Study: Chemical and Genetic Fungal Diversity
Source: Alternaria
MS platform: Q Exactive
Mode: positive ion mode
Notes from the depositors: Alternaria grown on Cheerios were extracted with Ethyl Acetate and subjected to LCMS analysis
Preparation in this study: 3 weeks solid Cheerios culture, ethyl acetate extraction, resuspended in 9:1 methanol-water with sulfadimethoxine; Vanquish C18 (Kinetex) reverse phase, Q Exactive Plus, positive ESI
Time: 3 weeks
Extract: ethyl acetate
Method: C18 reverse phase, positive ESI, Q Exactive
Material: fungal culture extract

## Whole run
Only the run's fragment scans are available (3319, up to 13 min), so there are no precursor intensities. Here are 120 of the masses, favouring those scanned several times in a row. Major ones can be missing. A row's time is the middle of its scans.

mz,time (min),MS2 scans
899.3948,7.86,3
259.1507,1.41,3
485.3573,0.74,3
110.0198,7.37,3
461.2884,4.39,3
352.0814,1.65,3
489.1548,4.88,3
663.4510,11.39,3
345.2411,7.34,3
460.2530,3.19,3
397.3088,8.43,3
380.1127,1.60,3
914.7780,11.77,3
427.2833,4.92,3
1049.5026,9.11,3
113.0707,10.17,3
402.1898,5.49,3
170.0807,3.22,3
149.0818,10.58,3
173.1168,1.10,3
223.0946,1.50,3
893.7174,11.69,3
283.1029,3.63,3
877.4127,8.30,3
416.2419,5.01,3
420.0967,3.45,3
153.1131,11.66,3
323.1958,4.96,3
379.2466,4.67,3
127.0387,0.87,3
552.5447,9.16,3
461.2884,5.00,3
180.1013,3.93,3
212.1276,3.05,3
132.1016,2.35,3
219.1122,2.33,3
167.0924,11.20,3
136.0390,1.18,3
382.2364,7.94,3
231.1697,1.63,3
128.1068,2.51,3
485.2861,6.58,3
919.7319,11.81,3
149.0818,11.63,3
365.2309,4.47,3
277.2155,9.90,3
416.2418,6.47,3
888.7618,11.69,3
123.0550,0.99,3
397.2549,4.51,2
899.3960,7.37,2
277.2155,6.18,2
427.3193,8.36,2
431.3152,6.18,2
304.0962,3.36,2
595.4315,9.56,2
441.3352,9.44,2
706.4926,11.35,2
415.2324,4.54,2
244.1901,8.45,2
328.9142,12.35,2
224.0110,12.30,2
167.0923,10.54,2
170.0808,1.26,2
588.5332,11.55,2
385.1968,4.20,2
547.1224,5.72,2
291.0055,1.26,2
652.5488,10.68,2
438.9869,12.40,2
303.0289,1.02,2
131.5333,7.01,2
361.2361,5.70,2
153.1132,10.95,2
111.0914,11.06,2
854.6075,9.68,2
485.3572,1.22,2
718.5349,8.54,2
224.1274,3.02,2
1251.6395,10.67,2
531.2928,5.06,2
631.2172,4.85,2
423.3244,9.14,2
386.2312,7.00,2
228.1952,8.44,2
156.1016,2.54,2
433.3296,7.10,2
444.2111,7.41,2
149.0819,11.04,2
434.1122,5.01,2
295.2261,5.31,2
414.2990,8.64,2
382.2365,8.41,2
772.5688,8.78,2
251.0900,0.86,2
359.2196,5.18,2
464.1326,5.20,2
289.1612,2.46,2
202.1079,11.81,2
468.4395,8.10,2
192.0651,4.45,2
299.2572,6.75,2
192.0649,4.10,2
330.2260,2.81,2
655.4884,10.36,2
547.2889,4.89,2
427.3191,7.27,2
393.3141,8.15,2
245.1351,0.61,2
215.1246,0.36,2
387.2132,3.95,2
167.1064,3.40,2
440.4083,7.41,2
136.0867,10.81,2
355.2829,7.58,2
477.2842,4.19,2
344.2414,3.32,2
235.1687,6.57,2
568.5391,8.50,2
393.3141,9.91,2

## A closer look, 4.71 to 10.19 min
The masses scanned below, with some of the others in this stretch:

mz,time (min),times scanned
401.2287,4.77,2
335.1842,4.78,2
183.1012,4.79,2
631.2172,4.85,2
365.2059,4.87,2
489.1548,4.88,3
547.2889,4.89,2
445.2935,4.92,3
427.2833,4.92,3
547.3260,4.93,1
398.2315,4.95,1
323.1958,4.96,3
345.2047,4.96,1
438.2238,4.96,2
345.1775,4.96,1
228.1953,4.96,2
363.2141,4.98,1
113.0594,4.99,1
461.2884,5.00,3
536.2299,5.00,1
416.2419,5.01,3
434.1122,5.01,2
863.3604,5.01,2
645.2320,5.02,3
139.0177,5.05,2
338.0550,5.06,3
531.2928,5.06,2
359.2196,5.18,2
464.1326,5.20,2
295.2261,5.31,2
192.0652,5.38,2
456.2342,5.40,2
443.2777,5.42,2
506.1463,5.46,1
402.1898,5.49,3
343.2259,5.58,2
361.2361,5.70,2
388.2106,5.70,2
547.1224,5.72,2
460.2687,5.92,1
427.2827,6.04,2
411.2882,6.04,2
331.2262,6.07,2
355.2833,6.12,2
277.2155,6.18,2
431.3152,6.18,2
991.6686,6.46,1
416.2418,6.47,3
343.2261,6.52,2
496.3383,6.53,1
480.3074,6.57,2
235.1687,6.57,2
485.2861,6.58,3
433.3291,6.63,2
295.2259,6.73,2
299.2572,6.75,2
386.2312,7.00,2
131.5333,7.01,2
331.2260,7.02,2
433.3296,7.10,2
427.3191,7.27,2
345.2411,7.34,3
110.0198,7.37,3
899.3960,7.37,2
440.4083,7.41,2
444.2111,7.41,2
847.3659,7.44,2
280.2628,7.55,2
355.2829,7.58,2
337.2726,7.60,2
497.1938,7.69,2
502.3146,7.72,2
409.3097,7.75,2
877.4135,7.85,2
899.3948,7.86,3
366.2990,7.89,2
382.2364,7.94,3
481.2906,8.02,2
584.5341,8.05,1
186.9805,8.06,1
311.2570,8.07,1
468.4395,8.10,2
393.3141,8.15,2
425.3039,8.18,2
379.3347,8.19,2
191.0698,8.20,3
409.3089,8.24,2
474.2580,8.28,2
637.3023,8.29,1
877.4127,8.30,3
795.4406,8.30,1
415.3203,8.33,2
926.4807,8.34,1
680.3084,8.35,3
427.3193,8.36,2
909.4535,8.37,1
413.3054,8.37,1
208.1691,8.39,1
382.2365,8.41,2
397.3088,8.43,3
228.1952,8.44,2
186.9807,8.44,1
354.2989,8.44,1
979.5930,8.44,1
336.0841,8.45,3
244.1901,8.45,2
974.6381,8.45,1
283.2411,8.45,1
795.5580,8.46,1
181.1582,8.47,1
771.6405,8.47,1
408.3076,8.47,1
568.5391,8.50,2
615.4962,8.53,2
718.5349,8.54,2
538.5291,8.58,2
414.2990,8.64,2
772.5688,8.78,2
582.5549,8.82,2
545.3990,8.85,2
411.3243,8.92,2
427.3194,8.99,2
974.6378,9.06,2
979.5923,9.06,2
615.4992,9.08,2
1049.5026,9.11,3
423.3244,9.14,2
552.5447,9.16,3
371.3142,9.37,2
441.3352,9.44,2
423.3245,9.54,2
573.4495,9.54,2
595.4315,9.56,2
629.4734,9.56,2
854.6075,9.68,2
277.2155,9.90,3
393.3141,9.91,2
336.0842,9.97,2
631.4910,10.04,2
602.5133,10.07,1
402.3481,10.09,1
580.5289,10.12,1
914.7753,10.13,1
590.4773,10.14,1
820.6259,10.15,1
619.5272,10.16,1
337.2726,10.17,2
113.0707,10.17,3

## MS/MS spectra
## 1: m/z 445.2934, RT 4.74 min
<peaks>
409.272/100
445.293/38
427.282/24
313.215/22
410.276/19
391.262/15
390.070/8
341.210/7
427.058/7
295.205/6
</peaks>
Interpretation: Composition C27H41O5+; not identified further.
Assigned peaks:
445.293 C27H41O5+ (precursor)
427.282 C27H39O4+ (H2O lost)
409.272 C27H37O3+ (2 H2O lost)
391.262 C27H35O2+ (3 H2O lost)
341.210 C22H29O3+
313.215 C21H29O2+
295.205 C21H27O+

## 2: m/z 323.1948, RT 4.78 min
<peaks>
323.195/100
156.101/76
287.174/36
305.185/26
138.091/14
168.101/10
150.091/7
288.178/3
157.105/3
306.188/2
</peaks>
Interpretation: Tentative composition C17H27N2O4+.
Assigned peaks:
323.195 C17H27N2O4+ (precursor)
305.185 C17H25N2O3+ (H2O lost)
287.174 C17H23N2O2+ (2 H2O lost)
168.101 C9H14NO2+
156.101 C8H14NO2+
150.091 C9H12NO+
138.091 C8H12NO+

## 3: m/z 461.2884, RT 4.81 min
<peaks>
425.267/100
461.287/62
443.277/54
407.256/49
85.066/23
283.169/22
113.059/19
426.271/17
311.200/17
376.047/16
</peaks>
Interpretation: Likely formula C27H40O6 ([M+H]+, ion C27H41O6+).
Assigned peaks:
461.287 C27H41O6+ (precursor)
443.277 C27H39O5+ (H2O lost)
425.267 C27H37O4+ (2 H2O lost)
407.256 C27H35O3+ (3 H2O lost)
311.200 C21H27O2+
283.169 C19H23O2+
113.059 C6H9O2+
85.066 C5H9O+

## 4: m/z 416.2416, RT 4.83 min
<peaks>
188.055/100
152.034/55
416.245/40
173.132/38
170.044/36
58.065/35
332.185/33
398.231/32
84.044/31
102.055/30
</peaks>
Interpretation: Likely formula C24H33NO5 ([M+H]+, ion C24H34NO5+).
Assigned peaks:
416.245 C24H34NO5+ (precursor)
398.231 C24H32NO4+ (H2O lost)
332.185 C19H26NO4+ (C5H8O lost)
188.055 C7H10NO5+
173.132 C13H17+
170.044 C7H8NO4+
152.034 C7H6NO3+
102.055 C4H8NO2+
84.044 C4H6NO+
58.065 C3H8N+

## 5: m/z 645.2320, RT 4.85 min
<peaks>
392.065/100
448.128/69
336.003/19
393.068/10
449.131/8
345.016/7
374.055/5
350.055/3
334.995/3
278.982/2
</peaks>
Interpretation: Tentative composition C33H39O13+. What was isolated is the M+2 isotope of that ion.

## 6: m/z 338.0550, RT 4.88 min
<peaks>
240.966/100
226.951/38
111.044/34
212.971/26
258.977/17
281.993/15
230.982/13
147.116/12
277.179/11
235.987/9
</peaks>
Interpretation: Reads as inorganic or metal-containing ion. A better scan would help confirm this.

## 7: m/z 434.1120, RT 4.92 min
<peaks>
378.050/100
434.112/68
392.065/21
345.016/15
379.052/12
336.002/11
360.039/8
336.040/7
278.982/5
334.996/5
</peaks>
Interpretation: Precursor loses C3H6 to 392.065, C4H8 to 378.050.

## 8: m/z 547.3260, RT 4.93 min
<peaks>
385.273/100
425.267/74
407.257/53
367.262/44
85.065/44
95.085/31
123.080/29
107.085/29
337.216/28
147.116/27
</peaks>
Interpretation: Likely formula C31H46O8 ([M+H]+, ion C31H47O8+). A better scan would help confirm this.
Assigned peaks:
425.267 C27H37O4+
385.273 C25H37O3+
367.262 C25H35O2+
337.216 C23H29O2+
147.116 C11H15+
123.080 C8H11O+
107.085 C8H11+
95.085 C7H11+
85.065 C5H9O+

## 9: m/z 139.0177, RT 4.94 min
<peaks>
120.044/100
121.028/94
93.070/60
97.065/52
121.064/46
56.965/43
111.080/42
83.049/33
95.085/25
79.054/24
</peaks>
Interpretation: Likely calcium adduct ion: CaC4H7N2O+. A better scan would help confirm this.

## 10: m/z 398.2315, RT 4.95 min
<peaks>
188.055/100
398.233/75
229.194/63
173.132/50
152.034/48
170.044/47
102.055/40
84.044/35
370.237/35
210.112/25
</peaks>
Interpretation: Likely formula C24H31NO4 ([M+H]+, ion C24H32NO4+).
Assigned peaks:
398.233 C24H32NO4+ (precursor)
370.237 C23H32NO3+ (CO lost)
229.194 C17H25+
210.112 C11H16NO3+
173.132 C13H17+
170.044 C7H8NO4+
152.034 C7H6NO3+
102.055 C4H8NO2+
84.044 C4H6NO+
Chance of each structure for C24H31NO4 [M+H]+:
Altercrasin E, CC=CC1C=C2C=CC3CC(C)CCC3C2(C)C(=O)C12C(=O)NC(C(C)O)C2=O: 0.15
CC=CC=CC1C=CC2CC(C)C=CC2C1(C)C(O)=C1C(=O)NC(C(C)O)C1=O (in silico): 0.10
none of these: 0.75

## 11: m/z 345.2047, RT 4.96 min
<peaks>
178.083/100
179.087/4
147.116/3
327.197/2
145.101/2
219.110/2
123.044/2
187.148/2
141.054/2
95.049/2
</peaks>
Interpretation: Composition C21H29O4+; not identified further. A better scan would help confirm this.

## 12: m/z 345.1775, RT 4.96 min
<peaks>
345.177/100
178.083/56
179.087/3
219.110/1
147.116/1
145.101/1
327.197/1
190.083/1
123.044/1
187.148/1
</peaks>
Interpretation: Tentative composition C17H26N2NaO4+. Another ion of the same compound would help confirm this.
Assigned peaks:
345.177 C17H26N2NaO4+ (precursor)
178.083 C8H13NNaO2+

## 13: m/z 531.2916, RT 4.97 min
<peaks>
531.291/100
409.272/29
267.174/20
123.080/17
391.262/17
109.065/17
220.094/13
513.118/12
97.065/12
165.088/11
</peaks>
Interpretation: Tentative composition C30H43O8+.
Assigned peaks:
531.291 C30H43O8+ (precursor)
409.272 C27H37O3+
391.262 C27H35O2+
267.174 C19H23O+
123.080 C8H11O+
109.065 C7H9O+
97.065 C6H9O+

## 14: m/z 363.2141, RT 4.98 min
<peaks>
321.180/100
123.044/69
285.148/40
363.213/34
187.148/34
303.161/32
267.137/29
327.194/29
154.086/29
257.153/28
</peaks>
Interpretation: Likely formula C21H30O5 ([M+H]+, ion C21H31O5+).
Assigned peaks:
363.213 C21H31O5+ (precursor)
327.194 C21H27O3+ (2 H2O lost)
285.148 C18H21O3+
267.137 C18H19O2+
257.153 C17H21O2+
187.148 C14H19+
123.044 C7H7O2+

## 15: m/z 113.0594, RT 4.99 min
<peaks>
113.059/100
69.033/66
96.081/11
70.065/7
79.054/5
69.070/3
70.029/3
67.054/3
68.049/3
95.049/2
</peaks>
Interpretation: By mass alone: 79.054 C6H7+, 70.029 C3H4NO+, 69.070 C5H9+, 69.033 C4H5O+.

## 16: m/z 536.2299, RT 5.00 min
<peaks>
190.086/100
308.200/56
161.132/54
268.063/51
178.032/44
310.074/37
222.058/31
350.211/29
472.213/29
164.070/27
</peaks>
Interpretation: Tentative composition C27H38NO8S+.
Assigned peaks:
472.213 C26H34NO5S+ (CH2O2 + H2O lost)
350.211 C23H28NO2+
310.074 C14H16NO5S+
308.200 C21H26NO+
268.063 C12H14NO4S+
222.058 C11H12NO2S+
190.086 C11H12NO2+
178.032 C9H8NOS+
164.070 C9H10NO2+
161.132 C12H17+

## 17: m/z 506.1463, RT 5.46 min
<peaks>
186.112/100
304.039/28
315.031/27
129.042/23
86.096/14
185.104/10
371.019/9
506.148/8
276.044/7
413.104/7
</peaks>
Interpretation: C23H18F2N9O3+ fits the precursor's mass; [M+H]+ of C23H17F2N9O3. Structure not assigned.
Assigned peaks:
506.148 C23H18F2N9O3+ (precursor)
413.104 C21H11F2N8+ (C2H7NO3 lost)

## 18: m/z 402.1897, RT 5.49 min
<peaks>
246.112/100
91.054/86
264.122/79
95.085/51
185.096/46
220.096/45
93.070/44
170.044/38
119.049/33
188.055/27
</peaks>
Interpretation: Tentative composition C22H28NO6+.
Assigned peaks:
264.122 C14H18NO4+
246.112 C14H16NO3+
220.096 C12H14NO3+
188.055 C7H10NO5+
185.096 C13H13O+
170.044 C7H8NO4+
119.049 C8H7O+
95.085 C7H11+
93.070 C7H9+
91.054 C7H7+

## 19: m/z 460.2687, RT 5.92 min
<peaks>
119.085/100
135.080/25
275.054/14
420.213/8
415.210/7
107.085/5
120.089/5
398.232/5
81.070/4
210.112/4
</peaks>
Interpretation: Level 3: related to the [M+NH4]+ ion of Eplerenone, COC(=O)C1C=C2CC(=O)CCC2(C)C23OC2CC2(C)C(CCC24CCC(=O)O4)C13, with +C2H4 (+28.0313 Da). (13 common, 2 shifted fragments) So [M+NH4]+ of C26H34O6. The scaffold is a hypothesis.
Assigned peaks:
415.210 C24H31O6+ (C2H7N lost)
135.080 C9H11O+
119.085 C9H11+
107.085 C8H11+

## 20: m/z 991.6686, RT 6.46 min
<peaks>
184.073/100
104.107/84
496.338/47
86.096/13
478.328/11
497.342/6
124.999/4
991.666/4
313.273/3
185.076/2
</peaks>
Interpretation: Composition C48H101N2O14P2+; not identified further. Likely class: Glycerophospholipids.
Assigned peaks:
991.666 C48H101N2O14P2+ (precursor)
496.338 C24H51NO7P+
478.328 C24H49NO6P+
184.073 C5H15NO4P+
104.107 C5H14NO+
86.096 C5H12N+

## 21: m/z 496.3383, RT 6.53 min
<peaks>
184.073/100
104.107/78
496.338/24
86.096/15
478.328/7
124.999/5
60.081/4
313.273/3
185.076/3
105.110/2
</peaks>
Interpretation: Fragments are those of a lysophosphatidylcholine. Mass fits LPC 16:0, C24H50NO7P, as [M+H]+.
Assigned peaks:
496.338 C24H51NO7P+ (precursor)
478.328 C24H49NO6P+ (H2O lost)
184.073 C5H15NO4P+
124.999 C2H6O4P+
104.107 C5H14NO+
86.096 C5H12N+
60.081 C3H10N+

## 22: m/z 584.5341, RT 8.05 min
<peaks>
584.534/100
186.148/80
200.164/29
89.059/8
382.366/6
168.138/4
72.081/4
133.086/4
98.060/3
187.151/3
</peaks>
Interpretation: Tentative composition C34H70N3O4+. Another ion of the same compound would help confirm this.
Assigned peaks:
584.534 C34H70N3O4+ (precursor)
382.366 C24H48NO2+
200.164 C11H22NO2+
186.148 C10H20NO2+
168.138 C10H18NO+
98.060 C5H8NO+
72.081 C4H10N+

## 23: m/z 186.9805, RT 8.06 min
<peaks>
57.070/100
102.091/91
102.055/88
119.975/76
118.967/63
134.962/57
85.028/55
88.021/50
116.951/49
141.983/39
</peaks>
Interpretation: No annotation.

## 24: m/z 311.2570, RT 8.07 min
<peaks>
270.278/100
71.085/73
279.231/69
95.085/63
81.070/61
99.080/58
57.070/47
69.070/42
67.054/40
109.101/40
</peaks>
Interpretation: Composition C19H35O3+; not identified further.
Assigned peaks:
279.231 C18H31O2+ (CH4O lost)
109.101 C8H13+
99.080 C6H11O+
95.085 C7H11+
81.070 C6H9+
71.085 C5H11+
69.070 C5H9+
67.054 C5H7+
57.070 C4H9+

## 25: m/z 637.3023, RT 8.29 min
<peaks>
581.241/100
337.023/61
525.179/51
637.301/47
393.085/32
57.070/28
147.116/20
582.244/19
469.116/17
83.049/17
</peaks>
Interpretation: Tentative composition C33H51O8P2+.
Assigned peaks:
637.301 C33H51O8P2+ (precursor)
581.241 C29H43O8P2+ (C4H8 lost)
525.179 C25H35O8P2+
469.116 C21H27O8P2+
393.085 C15H23O8P2+
337.023 C11H15O8P2+
147.116 C11H15+
83.049 C5H7O+
57.070 C4H9+
Chance of each structure for C33H50O8P2 [M+H]+:
CC(C)(C)c1ccc(OP2(=O)OCC3(CO2)COP(=O)(Oc2ccc(C(C)(C)C)cc2C(C)(C)C)OC3)c(C(C)(C)C)c1: 0.47
none of these: 0.53

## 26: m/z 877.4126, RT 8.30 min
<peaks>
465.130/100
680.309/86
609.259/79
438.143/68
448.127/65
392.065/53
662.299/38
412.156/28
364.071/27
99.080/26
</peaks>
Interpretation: By mass alone: 99.080 C6H11O+.

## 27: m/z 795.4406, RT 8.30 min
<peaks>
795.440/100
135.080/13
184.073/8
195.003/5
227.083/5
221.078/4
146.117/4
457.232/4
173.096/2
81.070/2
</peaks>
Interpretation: By mass alone: 146.117 C7H16NO2+, 135.080 C9H11O+, 81.070 C6H9+.

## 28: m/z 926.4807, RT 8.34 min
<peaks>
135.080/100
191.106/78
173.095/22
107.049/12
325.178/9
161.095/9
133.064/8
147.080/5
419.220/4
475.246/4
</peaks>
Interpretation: Tentatively CC(C)(c1ccc(OCC(O)COc2ccc(C(C)(C)c3ccc(OCC4CO4)cc3)cc2)cc1)c1ccc(OCC(O)COc2ccc(C(C)(C)c3ccc(OCC4CO4)cc3)cc2)cc1 (C57H64O10, [M+NH4]+). Likely class: Benzene and substituted derivatives.
Assigned peaks:
475.246 C30H35O5+
419.220 C27H31O4+
325.178 C21H25O3+
191.106 C12H15O2+
173.095 C12H13O+
161.095 C11H13O+
147.080 C10H11O+
135.080 C9H11O+
133.064 C9H9O+
107.049 C7H7O+
Chance of each structure for C57H64O10 [M+NH4]+:
CC(C)(c1ccc(OCC(O)COc2ccc(C(C)(C)c3ccc(OCC4CO4)cc3)cc2)cc1)c1ccc(OCC(O)COc2ccc(C(C)(C)c3ccc(OCC4CO4)cc3)cc2)cc1: 0.65
none of these: 0.35

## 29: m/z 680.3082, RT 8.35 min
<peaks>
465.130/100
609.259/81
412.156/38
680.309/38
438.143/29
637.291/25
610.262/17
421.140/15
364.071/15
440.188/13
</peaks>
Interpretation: Not annotated.

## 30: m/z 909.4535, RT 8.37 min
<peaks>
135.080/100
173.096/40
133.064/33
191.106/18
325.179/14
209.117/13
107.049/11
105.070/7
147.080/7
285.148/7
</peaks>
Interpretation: Appears at about the same time as scan 28, and together they fit one molecule, C57H64O10, as [M+NH4]+ there and [M+H]+ here. Tentatively CC(C)(c1ccc(OCC(O)COc2ccc(C(C)(C)c3ccc(OCC4CO4)cc3)cc2)cc1)c1ccc(OCC(O)COc2ccc(C(C)(C)c3ccc(OCC4CO4)cc3)cc2)cc1 (C57H64O10, [M+H]+).
Assigned peaks:
325.179 C21H25O3+
285.148 C18H21O3+
209.117 C12H17O3+
191.106 C12H15O2+
173.096 C12H13O+
147.080 C10H11O+
135.080 C9H11O+
133.064 C9H9O+
107.049 C7H7O+
105.070 C8H9+
Chance of each structure for C57H64O10 [M+H]+:
CC(C)(c1ccc(OCC(O)COc2ccc(C(C)(C)c3ccc(OCC4CO4)cc3)cc2)cc1)c1ccc(OCC(O)COc2ccc(C(C)(C)c3ccc(OCC4CO4)cc3)cc2)cc1: 0.56
none of these: 0.44

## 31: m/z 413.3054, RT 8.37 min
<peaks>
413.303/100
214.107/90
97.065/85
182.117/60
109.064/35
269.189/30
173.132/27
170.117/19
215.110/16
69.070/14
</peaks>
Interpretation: Tentative composition C27H41O3+.

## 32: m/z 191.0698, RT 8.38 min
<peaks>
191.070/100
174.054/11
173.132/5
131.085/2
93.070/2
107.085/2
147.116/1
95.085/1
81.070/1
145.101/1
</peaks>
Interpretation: Tentative composition C11H11O3+. Possibly formed in the source.

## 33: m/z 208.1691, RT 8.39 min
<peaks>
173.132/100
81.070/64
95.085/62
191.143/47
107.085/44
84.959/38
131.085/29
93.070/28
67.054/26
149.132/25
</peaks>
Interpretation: Composition C13H22NO+; not identified further.
Assigned peaks:
191.143 C13H19O+ (NH3 lost)
173.132 C13H17+ (H2O + NH3 lost)
149.132 C11H17+ (C2H5NO lost)
131.085 C10H11+
107.085 C8H11+
95.085 C7H11+
93.070 C7H9+
81.070 C6H9+
67.054 C5H7+

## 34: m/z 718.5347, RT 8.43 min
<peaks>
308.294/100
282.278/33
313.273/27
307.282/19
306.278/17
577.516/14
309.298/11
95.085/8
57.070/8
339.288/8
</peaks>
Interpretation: Likely formula C39H76NO8P ([M+H]+, ion C39H77NO8P+). Likely class: Glycerophospholipids.
Assigned peaks:
577.516 C37H69O4+
339.288 C21H39O3+
313.273 C19H37O3+
308.294 C20H38NO+
306.278 C20H36NO+
282.278 C18H36NO+
95.085 C7H11+
57.070 C4H9+

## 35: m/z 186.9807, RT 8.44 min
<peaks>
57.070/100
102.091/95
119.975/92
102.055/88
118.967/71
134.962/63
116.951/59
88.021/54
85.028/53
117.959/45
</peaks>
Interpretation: No confident match or formula.

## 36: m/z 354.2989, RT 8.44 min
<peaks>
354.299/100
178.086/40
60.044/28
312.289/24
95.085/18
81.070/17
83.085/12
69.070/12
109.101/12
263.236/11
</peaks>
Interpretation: Tentative composition C21H40NO3+.
Assigned peaks:
354.299 C21H40NO3+ (precursor)
312.289 C19H38NO2+ (C2H2O lost)
263.236 C18H31O+ (C3H9NO2 lost)
109.101 C8H13+
95.085 C7H11+
83.085 C6H11+
81.070 C6H9+
69.070 C5H9+
60.044 C2H6NO+

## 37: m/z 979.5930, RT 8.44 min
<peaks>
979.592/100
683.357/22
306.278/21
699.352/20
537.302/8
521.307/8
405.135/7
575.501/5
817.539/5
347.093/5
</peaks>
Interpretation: Precursor loses C6H10O5 to 817.539.

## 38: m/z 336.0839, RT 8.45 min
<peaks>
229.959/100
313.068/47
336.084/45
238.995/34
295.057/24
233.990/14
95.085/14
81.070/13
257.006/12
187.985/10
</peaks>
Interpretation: By mass alone: 95.085 C7H11+, 81.070 C6H9+.

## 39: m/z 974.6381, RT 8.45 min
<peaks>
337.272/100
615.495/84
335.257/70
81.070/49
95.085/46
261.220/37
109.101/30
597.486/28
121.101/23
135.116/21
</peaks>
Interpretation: By mass alone: 135.116 C10H15+, 121.101 C9H13+, 109.101 C8H13+, 95.085 C7H11+, 81.070 C6H9+.

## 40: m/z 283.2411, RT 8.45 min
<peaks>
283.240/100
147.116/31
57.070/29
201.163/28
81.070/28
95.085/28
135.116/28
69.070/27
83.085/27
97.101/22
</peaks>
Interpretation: Tentative composition C21H31+.
Assigned peaks:
283.240 C21H31+ (precursor)
201.163 C15H21+ (C6H10 lost)
147.116 C11H15+
135.116 C10H15+
97.101 C7H13+
95.085 C7H11+
83.085 C6H11+
81.070 C6H9+
69.070 C5H9+
57.070 C4H9+

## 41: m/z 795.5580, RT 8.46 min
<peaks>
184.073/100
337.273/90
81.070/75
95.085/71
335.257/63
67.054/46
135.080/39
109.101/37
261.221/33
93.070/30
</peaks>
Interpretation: By mass alone: 135.080 C9H11O+, 109.101 C8H13+, 95.085 C7H11+, 93.070 C7H9+, 81.070 C6H9+, 67.054 C5H7+.

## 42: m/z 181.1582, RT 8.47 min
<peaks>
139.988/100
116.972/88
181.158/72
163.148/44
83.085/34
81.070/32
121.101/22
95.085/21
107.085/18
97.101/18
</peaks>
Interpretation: Composition C12H21O+; not identified further.
Assigned peaks:
181.158 C12H21O+ (precursor)
163.148 C12H19+ (H2O lost)
121.101 C9H13+ (C3H8O lost)
107.085 C8H11+ (C4H10O lost)
97.101 C7H13+ (C5H8O lost)
95.085 C7H11+ (C5H10O lost)
83.085 C6H11+ (C6H10O lost)
81.070 C6H9+

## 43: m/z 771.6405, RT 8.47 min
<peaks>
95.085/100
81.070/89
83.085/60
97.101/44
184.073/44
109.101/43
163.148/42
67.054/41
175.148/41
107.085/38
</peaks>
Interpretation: By mass alone: 163.148 C12H19+, 109.101 C8H13+, 107.085 C8H11+, 97.101 C7H13+, 95.085 C7H11+, 83.085 C6H11+, 81.070 C6H9+, 67.054 C5H7+.

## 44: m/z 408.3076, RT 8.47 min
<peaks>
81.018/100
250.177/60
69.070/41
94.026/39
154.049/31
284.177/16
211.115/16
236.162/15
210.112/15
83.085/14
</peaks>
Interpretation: By mass alone: 154.049 C7H8NO3+, 83.085 C6H11+, 69.070 C5H9+.

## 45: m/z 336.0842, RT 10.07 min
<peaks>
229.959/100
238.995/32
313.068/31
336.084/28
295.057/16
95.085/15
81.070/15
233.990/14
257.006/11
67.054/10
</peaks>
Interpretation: By mass alone: 95.085 C7H11+, 81.070 C6H9+, 67.054 C5H7+.

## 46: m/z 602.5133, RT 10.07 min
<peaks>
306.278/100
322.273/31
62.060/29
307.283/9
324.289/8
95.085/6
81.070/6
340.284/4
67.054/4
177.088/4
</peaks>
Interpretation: Tentative composition C38H68NO4+.
Assigned peaks:
340.284 C20H38NO3+
324.289 C20H38NO2+
322.273 C20H36NO2+
306.278 C20H36NO+
95.085 C7H11+
81.070 C6H9+
67.054 C5H7+
62.060 C2H8NO+

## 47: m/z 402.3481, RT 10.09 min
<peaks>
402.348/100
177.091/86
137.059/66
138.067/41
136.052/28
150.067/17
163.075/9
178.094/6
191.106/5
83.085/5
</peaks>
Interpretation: By mass alone: 83.085 C6H11+. Candidate ion formulas, none certain: C23H49NO2P+, score 0.13.

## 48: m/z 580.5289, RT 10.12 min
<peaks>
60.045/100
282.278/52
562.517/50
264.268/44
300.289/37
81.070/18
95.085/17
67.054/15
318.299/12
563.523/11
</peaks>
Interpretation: A weak lead: Cer 36:2;O3, C36H69NO4, [M+H]+.
Assigned peaks:
562.517 C36H68NO3+ (H2O lost)
318.299 C18H40NO3+
300.289 C18H38NO2+
282.278 C18H36NO+
264.268 C18H34N+
95.085 C7H11+
81.070 C6H9+
67.054 C5H7+
60.045 C2H6NO+

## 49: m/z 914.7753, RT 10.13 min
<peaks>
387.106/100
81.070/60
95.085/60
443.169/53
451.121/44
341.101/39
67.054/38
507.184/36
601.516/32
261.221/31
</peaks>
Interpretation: Composition C57H104NO7+; not identified further. A better scan would help confirm this.
Assigned peaks:
601.516 C39H69O4+
261.221 C18H29O+
95.085 C7H11+
81.070 C6H9+
67.054 C5H7+

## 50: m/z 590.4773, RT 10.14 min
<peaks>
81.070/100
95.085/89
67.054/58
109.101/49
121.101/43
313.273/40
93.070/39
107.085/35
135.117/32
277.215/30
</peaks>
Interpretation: Tentative composition C36H64NO5+.
Assigned peaks:
313.273 C19H37O3+
277.215 C18H29O2+
135.117 C10H15+
121.101 C9H13+
109.101 C8H13+
107.085 C8H11+
95.085 C7H11+
93.070 C7H9+
81.070 C6H9+
67.054 C5H7+

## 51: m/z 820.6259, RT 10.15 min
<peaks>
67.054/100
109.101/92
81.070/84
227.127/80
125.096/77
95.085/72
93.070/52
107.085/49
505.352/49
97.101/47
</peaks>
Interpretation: By mass alone: 125.096 C8H13O+, 109.101 C8H13+, 107.085 C8H11+, 97.101 C7H13+, 95.085 C7H11+, 93.070 C7H9+, 81.070 C6H9+, 67.054 C5H7+.

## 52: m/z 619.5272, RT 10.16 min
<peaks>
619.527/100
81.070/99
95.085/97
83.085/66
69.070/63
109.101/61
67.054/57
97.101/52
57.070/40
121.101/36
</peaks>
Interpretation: Tentative composition C39H71O5+.
Assigned peaks:
619.527 C39H71O5+ (precursor)
121.101 C9H13+
109.101 C8H13+
97.101 C7H13+
95.085 C7H11+
83.085 C6H11+
81.070 C6H9+
69.070 C5H9+
67.054 C5H7+
57.070 C4H9+

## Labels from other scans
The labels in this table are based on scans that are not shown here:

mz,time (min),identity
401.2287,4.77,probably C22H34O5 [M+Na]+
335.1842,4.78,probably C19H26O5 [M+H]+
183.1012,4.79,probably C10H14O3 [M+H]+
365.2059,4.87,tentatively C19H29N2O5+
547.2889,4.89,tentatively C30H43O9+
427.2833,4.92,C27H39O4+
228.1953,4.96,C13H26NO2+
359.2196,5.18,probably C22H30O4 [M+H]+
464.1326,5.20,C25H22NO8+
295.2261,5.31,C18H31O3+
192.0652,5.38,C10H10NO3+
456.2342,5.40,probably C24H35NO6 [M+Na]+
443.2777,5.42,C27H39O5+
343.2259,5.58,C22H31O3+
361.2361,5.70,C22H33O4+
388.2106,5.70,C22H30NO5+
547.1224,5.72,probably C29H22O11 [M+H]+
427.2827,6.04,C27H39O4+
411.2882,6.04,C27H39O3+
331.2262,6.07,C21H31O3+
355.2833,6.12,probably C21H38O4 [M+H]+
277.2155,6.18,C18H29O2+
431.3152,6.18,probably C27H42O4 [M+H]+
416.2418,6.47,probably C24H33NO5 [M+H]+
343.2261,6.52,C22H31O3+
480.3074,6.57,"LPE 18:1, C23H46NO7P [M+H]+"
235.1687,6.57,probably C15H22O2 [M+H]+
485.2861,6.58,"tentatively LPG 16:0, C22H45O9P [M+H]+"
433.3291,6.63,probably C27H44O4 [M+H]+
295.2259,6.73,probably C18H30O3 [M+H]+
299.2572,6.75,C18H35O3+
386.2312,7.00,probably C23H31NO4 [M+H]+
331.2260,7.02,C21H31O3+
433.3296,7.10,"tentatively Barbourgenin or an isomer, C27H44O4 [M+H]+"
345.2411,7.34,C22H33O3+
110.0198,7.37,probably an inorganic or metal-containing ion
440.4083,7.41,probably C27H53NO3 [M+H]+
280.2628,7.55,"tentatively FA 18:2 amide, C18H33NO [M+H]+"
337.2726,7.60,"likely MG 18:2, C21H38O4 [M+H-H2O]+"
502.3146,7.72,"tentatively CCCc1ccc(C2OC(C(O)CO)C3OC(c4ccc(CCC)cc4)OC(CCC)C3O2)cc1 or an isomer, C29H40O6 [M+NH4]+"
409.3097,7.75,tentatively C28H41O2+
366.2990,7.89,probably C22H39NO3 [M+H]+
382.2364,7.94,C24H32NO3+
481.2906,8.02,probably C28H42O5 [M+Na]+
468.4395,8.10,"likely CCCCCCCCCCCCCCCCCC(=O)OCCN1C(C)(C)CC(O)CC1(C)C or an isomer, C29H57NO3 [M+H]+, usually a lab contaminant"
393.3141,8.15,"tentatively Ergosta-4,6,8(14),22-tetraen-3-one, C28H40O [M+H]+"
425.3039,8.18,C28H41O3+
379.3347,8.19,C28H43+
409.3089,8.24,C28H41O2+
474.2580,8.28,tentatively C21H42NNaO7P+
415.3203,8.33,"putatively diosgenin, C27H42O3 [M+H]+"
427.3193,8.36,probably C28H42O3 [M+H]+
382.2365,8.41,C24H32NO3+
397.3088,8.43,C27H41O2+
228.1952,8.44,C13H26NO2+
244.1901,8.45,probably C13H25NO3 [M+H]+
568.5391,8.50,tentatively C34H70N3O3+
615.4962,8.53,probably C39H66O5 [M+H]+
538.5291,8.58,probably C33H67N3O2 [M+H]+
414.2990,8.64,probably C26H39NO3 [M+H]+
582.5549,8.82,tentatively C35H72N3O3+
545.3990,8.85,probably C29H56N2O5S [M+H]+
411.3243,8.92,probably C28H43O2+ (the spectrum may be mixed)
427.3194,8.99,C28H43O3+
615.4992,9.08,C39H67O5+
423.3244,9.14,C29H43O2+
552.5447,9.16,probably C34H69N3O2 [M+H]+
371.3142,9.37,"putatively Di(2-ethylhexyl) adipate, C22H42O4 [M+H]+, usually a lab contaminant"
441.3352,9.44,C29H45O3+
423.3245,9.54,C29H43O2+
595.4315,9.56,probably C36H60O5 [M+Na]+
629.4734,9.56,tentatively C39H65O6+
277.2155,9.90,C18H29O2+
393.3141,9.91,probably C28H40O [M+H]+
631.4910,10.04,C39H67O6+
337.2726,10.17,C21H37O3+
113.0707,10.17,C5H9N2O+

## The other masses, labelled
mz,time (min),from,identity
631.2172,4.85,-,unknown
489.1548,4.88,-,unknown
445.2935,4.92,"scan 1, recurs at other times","C27H41O5+ (perhaps background, or a peak's tail)"
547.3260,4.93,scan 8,probably C31H46O8 [M+H]+
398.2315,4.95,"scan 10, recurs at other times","probably C24H31NO4 [M+H]+ (perhaps background, or a peak's tail)"
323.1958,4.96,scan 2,tentatively C17H27N2O4+
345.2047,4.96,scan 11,probably C21H29O4+
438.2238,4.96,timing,probably [M+Na]+ of the molecule that gives 416.2419 (C24H33NO5)
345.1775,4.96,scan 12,tentatively C17H26N2NaO4+
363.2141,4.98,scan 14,probably C21H30O5 [M+H]+
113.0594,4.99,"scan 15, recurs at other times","unknown (perhaps background, or a peak's tail)"
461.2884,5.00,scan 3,probably C27H40O6 [M+H]+
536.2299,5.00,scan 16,tentatively C27H38NO8S+
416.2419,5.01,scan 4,probably C24H33NO5 [M+H]+
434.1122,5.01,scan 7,unknown
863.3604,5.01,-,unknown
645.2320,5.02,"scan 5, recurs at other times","perhaps an isotope peak of C33H39O13+ (perhaps background, or a peak's tail)"
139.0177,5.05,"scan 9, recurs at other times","probably a calcium adduct ion (perhaps background, or a peak's tail)"
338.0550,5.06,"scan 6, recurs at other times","probably an inorganic or metal-containing ion (perhaps background, or a peak's tail)"
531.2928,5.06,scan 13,tentatively C30H43O8+
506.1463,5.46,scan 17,probably C23H17F2N9O3 [M+H]+
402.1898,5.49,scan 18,tentatively C22H28NO6+
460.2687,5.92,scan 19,probably C26H34O6 [M+NH4]+
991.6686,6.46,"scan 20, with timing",probably [2M+H]+ of the molecule that gives 496.3383 (LPC 16:0)
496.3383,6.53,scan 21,"LPC 16:0, C24H50NO7P [M+H]+"
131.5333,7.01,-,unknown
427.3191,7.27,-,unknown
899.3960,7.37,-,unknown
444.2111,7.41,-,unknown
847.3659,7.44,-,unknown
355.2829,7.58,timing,probably [M+H]+ of the molecule that gives 337.2726 (likely MG 18:2)
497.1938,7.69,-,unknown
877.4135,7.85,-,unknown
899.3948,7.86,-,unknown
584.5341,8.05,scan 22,tentatively C34H70N3O4+
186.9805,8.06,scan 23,unknown
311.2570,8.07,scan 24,C19H35O3+
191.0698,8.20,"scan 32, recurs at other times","tentatively C11H11O3+ (perhaps background, or a peak's tail)"
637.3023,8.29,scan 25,tentatively C33H51O8P2+
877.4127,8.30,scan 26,unknown
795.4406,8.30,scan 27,unknown
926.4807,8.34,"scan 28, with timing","probably [M+NH4]+ of the molecule that gives 909.4535 (C57H64O10), usually a lab contaminant"
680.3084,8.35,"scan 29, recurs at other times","unknown (perhaps background, or a peak's tail)"
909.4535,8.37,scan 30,"tentatively CC(C)(c1ccc(OCC(O)COc2ccc(C(C)(C)c3ccc(OCC4CO4)cc3)cc2)cc1)c1ccc(OCC(O)COc2ccc(C(C)(C)c3ccc(OCC4CO4)cc3)cc2)cc1, C57H64O10 [M+H]+, usually a lab contaminant"
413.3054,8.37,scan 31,tentatively C27H41O3+
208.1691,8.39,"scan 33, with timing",probably [M+H-2H2O]+ of the molecule that gives 244.1901 (C13H25NO3)
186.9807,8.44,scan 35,unknown
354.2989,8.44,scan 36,tentatively C21H40NO3+
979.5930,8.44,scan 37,unknown
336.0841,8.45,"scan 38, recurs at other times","unknown (perhaps background, or a peak's tail)"
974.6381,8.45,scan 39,unknown
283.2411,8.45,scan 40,tentatively C21H31+
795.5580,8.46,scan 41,unknown
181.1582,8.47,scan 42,C12H21O+
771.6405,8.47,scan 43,unknown
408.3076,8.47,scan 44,unknown
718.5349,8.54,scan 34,probably C39H76NO8P [M+H]+
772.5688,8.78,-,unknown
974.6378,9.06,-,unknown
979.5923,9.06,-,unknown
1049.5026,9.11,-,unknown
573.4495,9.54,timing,probably [M+H]+ of the molecule that gives 595.4315 (C36H60O5)
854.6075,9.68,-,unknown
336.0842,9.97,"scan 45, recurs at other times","unknown (perhaps background, or a peak's tail)"
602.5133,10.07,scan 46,tentatively C38H68NO4+
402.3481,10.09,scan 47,unknown
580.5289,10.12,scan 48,"tentatively Cer 36:2;O3, C36H69NO4 [M+H]+"
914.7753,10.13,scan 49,probably C57H104NO7+
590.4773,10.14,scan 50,tentatively C36H64NO5+
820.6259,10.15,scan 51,unknown
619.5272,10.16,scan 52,tentatively C39H71O5+

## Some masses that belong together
- At 5.01 min, 2 masses probably come from one molecule, C24H33NO5: 416.2419 [M+H]+ and 438.2238 [M+Na]+.
- At 6.53 min, 2 masses probably come from one molecule, LPC 16:0 (C24H50NO7P): 496.3383 [M+H]+ and 991.6686 [2M+H]+.
- At 7.60 min, 2 masses probably come from one molecule, likely MG 18:2 (C21H38O4): 337.2726 [M+H-H2O]+ and 355.2829 [M+H]+.
- At 8.37 min, 2 masses probably come from one molecule, tentatively CC(C)(c1ccc(OCC(O)COc2ccc(C(C)(C)c3ccc(OCC4CO4)cc3)cc2)cc1)c1ccc(OCC(O)COc2ccc(C(C)(C)c3ccc(OCC4CO4)cc3)cc2)cc1 (C57H64O10), usually a lab contaminant: 909.4535 [M+H]+ and 926.4807 [M+NH4]+.
- At 8.45 min, 2 masses probably come from one molecule, C13H25NO3: 244.1901 [M+H]+ and 208.1691 [M+H-2H2O]+.
- At 9.56 min, 2 masses probably come from one molecule, C36H60O5: 595.4315 [M+Na]+ and 573.4495 [M+H]+.